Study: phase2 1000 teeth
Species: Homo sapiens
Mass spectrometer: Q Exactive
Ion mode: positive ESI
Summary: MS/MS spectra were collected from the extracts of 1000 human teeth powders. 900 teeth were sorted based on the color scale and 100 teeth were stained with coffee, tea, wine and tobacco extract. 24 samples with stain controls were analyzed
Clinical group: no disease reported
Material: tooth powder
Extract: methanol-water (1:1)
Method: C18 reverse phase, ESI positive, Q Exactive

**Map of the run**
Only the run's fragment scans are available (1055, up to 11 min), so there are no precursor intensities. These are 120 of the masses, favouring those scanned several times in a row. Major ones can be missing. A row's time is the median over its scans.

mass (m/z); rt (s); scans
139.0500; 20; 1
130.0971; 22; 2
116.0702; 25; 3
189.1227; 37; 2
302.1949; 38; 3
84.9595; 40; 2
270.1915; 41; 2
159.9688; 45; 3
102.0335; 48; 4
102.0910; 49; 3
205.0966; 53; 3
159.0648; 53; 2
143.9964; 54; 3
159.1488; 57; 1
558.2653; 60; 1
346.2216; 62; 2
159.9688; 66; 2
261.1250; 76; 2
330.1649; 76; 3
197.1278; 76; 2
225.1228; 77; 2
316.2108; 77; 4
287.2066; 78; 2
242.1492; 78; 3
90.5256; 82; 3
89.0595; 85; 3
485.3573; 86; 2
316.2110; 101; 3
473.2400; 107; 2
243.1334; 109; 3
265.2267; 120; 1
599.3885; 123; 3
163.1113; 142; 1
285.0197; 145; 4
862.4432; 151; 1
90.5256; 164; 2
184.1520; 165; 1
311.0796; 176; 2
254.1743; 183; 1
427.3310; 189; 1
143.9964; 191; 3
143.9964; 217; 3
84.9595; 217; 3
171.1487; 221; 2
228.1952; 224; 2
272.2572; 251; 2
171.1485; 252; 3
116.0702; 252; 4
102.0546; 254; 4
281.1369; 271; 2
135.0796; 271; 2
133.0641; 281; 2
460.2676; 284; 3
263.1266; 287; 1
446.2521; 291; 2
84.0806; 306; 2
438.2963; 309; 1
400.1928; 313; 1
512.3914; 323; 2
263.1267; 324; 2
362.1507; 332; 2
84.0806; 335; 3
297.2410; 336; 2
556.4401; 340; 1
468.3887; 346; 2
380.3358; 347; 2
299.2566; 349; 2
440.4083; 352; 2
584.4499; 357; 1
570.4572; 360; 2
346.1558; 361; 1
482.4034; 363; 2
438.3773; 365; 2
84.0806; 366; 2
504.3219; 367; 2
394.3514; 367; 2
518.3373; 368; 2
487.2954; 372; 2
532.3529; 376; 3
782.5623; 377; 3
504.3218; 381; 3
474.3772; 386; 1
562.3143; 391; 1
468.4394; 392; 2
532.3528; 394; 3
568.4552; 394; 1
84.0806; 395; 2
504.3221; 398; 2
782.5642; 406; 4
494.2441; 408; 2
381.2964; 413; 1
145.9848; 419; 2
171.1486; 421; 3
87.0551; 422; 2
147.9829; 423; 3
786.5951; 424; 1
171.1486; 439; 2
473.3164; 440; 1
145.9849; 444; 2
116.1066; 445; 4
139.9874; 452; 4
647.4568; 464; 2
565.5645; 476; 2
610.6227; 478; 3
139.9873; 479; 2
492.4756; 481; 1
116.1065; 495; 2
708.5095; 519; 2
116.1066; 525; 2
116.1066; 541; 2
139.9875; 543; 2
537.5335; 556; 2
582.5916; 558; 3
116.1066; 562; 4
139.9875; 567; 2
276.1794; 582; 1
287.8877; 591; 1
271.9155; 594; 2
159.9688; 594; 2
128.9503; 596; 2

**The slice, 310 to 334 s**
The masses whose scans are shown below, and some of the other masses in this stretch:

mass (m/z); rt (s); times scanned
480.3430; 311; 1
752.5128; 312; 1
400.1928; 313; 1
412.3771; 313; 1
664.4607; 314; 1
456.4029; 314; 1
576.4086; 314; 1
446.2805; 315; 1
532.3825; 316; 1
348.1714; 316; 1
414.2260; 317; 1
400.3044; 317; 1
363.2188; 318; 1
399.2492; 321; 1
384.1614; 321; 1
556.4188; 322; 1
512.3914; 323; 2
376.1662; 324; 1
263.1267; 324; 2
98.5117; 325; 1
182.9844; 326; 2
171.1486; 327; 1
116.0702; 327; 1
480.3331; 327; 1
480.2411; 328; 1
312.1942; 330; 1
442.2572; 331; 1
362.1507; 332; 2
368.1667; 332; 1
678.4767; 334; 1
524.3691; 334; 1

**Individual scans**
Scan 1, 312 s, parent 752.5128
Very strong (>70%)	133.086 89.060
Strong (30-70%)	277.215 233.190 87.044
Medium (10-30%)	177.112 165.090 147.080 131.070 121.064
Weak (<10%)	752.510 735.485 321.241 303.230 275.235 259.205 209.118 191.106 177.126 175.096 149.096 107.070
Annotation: Tentatively CC(C)(C)CC(C)(C)c1ccc(OCCOCCOCCOCCOCCOCCOCCOCCOCCOCCOCCOCCO)cc1 (C38H70O13, [M+NH4]+). Class: Benzene and substituted derivatives.
Peak formulas, by exact mass:
87.044 C4H7O2+
89.060 C4H9O2+
121.064 C8H9O+
131.070 C6H11O3+
133.086 C6H13O3+
147.080 C10H11O+
149.096 C10H13O+
165.090 C10H13O2+
175.096 C8H15O4+
177.112 C8H17O4+
191.106 C12H15O2+
233.190 C16H25O+
277.215 C18H29O2+
321.241 C20H33O3+
735.485 C38H71O13+ loss of NH3
752.510 C38H74NO13+ precursor
Candidates for C38H70O13 [M+NH4]+, with the chance of each:
CC(C)(C)CC(C)(C)c1ccc(OCCOCCOCCOCCOCCOCCOCCOCCOCCOCCOCCOCCO)cc1: 59%
CCCCCCCCc1ccc(OCCOCCOCCOCCOCCOCCOCCOCCOCCOCCOCCOCCO)cc1: 8%
something else: 33%

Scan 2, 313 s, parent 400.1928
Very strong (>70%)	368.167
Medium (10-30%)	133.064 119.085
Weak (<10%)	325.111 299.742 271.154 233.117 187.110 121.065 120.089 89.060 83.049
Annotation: Precursor loses CH4O to 368.167. Fragments with one fitting formula: 121.065 C8H9O+, 119.085 C9H11+. Formula: undetermined. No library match.

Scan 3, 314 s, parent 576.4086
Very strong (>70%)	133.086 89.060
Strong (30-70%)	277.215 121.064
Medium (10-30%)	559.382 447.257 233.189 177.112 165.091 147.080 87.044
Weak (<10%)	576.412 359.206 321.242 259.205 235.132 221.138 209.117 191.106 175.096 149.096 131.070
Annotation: Tentatively Anapoe-X-114, CC(C)(C)CC(C)(C)c1ccc(OCCOCCOCCOCCOCCOCCOCCOCCO)cc1 (C30H54O9, [M+NH4]+).
Peak formulas, by exact mass:
87.044 C4H7O2+
89.060 C4H9O2+
121.064 C8H9O+
131.070 C6H11O3+
133.086 C6H13O3+
147.080 C10H11O+
149.096 C10H13O+
165.091 C10H13O2+
177.112 C8H17O4+
191.106 C12H15O2+
209.117 C12H17O3+
221.138 C10H21O5+
233.189 C16H25O+
259.205 C18H27O+
277.215 C18H29O2+
447.257 C22H39O9+ loss of C8H19N
559.382 C30H55O9+ loss of NH3
576.412 C30H58NO9+ precursor
Candidates for C30H54O9 [M+NH4]+, with the chance of each:
Anapoe-X-114, CC(C)(C)CC(C)(C)c1ccc(OCCOCCOCCOCCOCCOCCOCCOCCO)cc1: 53%
CCCCCCCCc1ccc(OCCOCCOCCOCCOCCOCCOCCOCCO)cc1: 11%
something else: 36%

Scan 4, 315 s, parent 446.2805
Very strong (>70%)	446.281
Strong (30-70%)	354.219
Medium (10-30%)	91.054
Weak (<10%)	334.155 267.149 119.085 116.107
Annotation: Tentatively Strepthonium A, CC(C)(C)CC(C)(C)c1ccc(OCCOCC[N+](C)(C)Cc2ccccc2)c(Cl)c1 (C27H41ClNO2, [M]+).
Peak formulas, by exact mass:
91.054 C7H7+
354.219 C20H33ClNO2+ loss of C7H8
446.281 C27H41ClNO2+ precursor
Candidates for C27H41ClNO2 [M]+, with the chance of each:
Strepthonium A, CC(C)(C)CC(C)(C)c1ccc(OCCOCC[N+](C)(C)Cc2ccccc2)c(Cl)c1: 65%
something else: 35%

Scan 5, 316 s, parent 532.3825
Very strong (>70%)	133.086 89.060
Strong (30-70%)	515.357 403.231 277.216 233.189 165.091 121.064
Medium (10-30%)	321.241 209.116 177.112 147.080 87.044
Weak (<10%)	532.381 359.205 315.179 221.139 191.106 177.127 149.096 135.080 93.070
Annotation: Likely CC(C)(C)CC(C)(C)c1ccc(OCCOCCOCCOCCOCCOCCOCCO)cc1 (C28H50O8, [M+NH4]+).
Peak formulas, by exact mass:
87.044 C4H7O2+
121.064 C8H9O+
147.080 C10H11O+
149.096 C10H13O+
165.091 C10H13O2+
209.116 C12H17O3+
233.189 C16H25O+ (piece *CCOc1ccc(C(C)(C)CC(C)(C)C)cc1)
277.216 C18H29O2+ (piece *CCOCCOc1ccc(C(C)(C)CC(C)(C)C)cc1)
403.231 C20H35O8+ (piece *c1ccc(OCCOCCOCCOCCOCCOCCOCCO)cc1)
515.357 C28H51O8+ loss of NH3
532.381 C28H54NO8+ precursor
Candidates for C28H50O8 [M+NH4]+, with the chance of each:
CC(C)(C)CC(C)(C)c1ccc(OCCOCCOCCOCCOCCOCCOCCO)cc1: 74%
something else: 26%

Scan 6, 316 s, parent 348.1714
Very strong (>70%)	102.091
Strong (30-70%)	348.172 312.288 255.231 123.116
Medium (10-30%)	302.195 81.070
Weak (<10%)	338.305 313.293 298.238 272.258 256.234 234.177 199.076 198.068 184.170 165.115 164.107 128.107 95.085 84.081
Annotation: Fragments with one fitting formula: 128.107 C7H14NO+, 123.116 C9H15+, 102.091 C5H12NO+, 84.081 C5H10N+, 81.070 C6H9+. Formula: undetermined. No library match.

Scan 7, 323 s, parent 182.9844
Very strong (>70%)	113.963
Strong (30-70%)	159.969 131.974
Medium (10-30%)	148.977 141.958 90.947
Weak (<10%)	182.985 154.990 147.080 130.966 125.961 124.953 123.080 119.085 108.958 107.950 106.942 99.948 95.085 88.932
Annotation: Likely inorganic or metal-containing ion.

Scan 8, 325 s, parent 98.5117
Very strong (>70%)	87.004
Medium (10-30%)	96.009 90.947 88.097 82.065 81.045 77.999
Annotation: Formula: undetermined. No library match.

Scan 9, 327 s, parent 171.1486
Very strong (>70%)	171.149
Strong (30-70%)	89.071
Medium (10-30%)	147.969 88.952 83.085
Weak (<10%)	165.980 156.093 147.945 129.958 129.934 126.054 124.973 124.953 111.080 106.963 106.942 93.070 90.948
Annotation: Ion C9H19N2O+, likely [M+H]+ of C9H18N2O; structure open.
Peak formulas, by exact mass:
83.085 C6H11+ loss of C3H8N2O
89.071 C3H9N2O+ loss of C6H10
111.080 C7H11O+ loss of C2H8N2
171.149 C9H19N2O+ precursor

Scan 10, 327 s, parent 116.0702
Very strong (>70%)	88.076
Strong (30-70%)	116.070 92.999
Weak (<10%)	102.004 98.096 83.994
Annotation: Ion C5H10NO2+, likely [M+H]+ of C5H9NO2; structure open. This scan alone may not settle the call.
Peak formulas, by exact mass:
88.076 C4H10NO+ loss of CO
116.070 C5H10NO2+ precursor

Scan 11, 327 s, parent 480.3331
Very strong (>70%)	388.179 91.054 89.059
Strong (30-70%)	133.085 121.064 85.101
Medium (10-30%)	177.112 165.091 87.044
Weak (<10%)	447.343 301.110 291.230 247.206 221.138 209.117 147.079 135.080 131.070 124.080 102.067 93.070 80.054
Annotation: Fragments with one fitting formula: 165.091 C10H13O2+, 133.085 C6H13O3+, 121.064 C8H9O+, 93.070 C7H9+, 91.054 C7H7+, 89.059 C4H9O2+, 87.044 C4H7O2+, 85.101 C6H13+. Formula: undetermined. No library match.

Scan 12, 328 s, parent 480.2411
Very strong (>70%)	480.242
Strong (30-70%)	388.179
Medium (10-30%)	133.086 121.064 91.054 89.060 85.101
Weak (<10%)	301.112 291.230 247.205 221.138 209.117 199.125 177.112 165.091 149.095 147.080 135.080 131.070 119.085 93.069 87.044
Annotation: Fragments with one fitting formula: 165.091 C10H13O2+, 133.086 C6H13O3+, 121.064 C8H9O+, 93.069 C7H9+, 91.054 C7H7+, 89.060 C4H9O2+, 87.044 C4H7O2+, 85.101 C6H13+. Tentative formulas, best first: C21H38NO11+, score 0.32. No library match.

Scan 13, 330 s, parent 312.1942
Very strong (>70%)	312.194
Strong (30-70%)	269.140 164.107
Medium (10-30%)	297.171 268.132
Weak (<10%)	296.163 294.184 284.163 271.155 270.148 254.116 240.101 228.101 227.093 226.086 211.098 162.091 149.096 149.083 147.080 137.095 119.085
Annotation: Tentatively CC1=CC(=O)C(C(C)C)=CC1=Nc1cc(C(C)C)c(O)cc1C or a related isomer (C20H25NO2, [M+H]+).
Peak formulas, by exact mass:
147.080 C10H11O+ loss of C10H15NO
162.091 C10H12NO+ loss of C10H14O
164.107 C10H14NO+ loss of C10H12O
240.101 C15H14NO2+ loss of C5H12
268.132 C17H18NO2+ loss of C3H8
269.140 C17H19NO2+•
270.148 C17H20NO2+ loss of C3H6
284.163 C18H22NO2+ loss of C2H4
296.163 C19H22NO2+ loss of CH4
297.171 C19H23NO2+•
312.194 C20H26NO2+ precursor
Candidates for C20H25NO2 [M+H]+, with the chance of each:
CC1=CC(=O)C(C(C)C)=CC1=Nc1cc(C(C)C)c(O)cc1C: 41%
something else: 59%

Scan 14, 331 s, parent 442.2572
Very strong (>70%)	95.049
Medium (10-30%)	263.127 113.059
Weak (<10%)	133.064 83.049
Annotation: Tentative composition C26H36NO5+. This scan alone may not settle the call.
Peak formulas, by exact mass:
83.049 C5H7O+
95.049 C6H7O+
113.059 C6H9O2+
133.064 C9H9O+
263.127 C15H19O4+ loss of C11H17NO

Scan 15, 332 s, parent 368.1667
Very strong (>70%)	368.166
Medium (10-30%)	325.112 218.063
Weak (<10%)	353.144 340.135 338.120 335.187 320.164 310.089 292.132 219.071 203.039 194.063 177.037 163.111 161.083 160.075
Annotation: Ion C22H26NO2S+, likely [M+H]+ of C22H25NO2S; structure open.
Peak formulas, by exact mass:
194.063 C10H12NOS+ loss of C12H14O
218.063 C12H12NOS+ loss of C10H14O
219.071 C12H13NOS+•
292.132 C19H18NO2+ loss of C3H8S
310.089 C18H16NO2S+ loss of C4H10
320.164 C21H22NO2+ loss of CH4S
325.112 C19H19NO2S+•
335.187 C22H25NO2+•
338.120 C20H20NO2S+ loss of C2H6
353.144 C21H23NO2S+•
368.166 C22H26NO2S+ precursor

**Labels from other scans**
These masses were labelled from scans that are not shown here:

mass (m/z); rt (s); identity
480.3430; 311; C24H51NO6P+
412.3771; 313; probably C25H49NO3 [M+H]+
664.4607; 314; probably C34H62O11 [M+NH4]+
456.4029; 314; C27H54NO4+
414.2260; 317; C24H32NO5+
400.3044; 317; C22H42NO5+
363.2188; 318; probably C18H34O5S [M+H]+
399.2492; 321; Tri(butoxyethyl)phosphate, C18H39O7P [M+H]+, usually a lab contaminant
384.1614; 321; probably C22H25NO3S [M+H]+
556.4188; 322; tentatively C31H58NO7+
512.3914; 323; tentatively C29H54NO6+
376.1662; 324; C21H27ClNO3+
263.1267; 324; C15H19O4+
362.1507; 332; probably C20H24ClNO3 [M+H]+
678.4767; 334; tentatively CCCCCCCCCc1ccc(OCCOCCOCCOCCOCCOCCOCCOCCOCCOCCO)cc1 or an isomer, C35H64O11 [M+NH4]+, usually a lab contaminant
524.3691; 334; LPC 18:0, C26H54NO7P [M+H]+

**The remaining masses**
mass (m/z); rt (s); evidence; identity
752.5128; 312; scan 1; tentatively CC(C)(C)CC(C)(C)c1ccc(OCCOCCOCCOCCOCCOCCOCCOCCOCCOCCOCCOCCO)cc1, C38H70O13 [M+NH4]+, usually a lab contaminant
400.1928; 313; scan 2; unlabelled
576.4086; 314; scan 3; tentatively Anapoe-X-114, C30H54O9 [M+NH4]+, usually a lab contaminant
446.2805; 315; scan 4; tentatively Strepthonium A, C27H41ClNO2 [M]+
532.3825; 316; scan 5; likely CC(C)(C)CC(C)(C)c1ccc(OCCOCCOCCOCCOCCOCCOCCO)cc1, C28H50O8 [M+NH4]+, usually a lab contaminant
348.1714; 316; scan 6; unlabelled
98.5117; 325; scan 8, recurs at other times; unlabelled (perhaps background, or a peak's tail)
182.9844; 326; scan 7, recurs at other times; probably an inorganic or metal-containing ion (perhaps background, or a peak's tail)
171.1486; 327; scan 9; probably C9H18N2O [M+H]+
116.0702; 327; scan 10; probably C5H9NO2 [M+H]+
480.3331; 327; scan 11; unlabelled
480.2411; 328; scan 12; unlabelled
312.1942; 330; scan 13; tentatively CC1=CC(=O)C(C(C)C)=CC1=Nc1cc(C(C)C)c(O)cc1C or an isomer, C20H25NO2 [M+H]+
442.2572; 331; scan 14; tentatively C26H36NO5+
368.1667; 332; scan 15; probably C22H25NO2S [M+H]+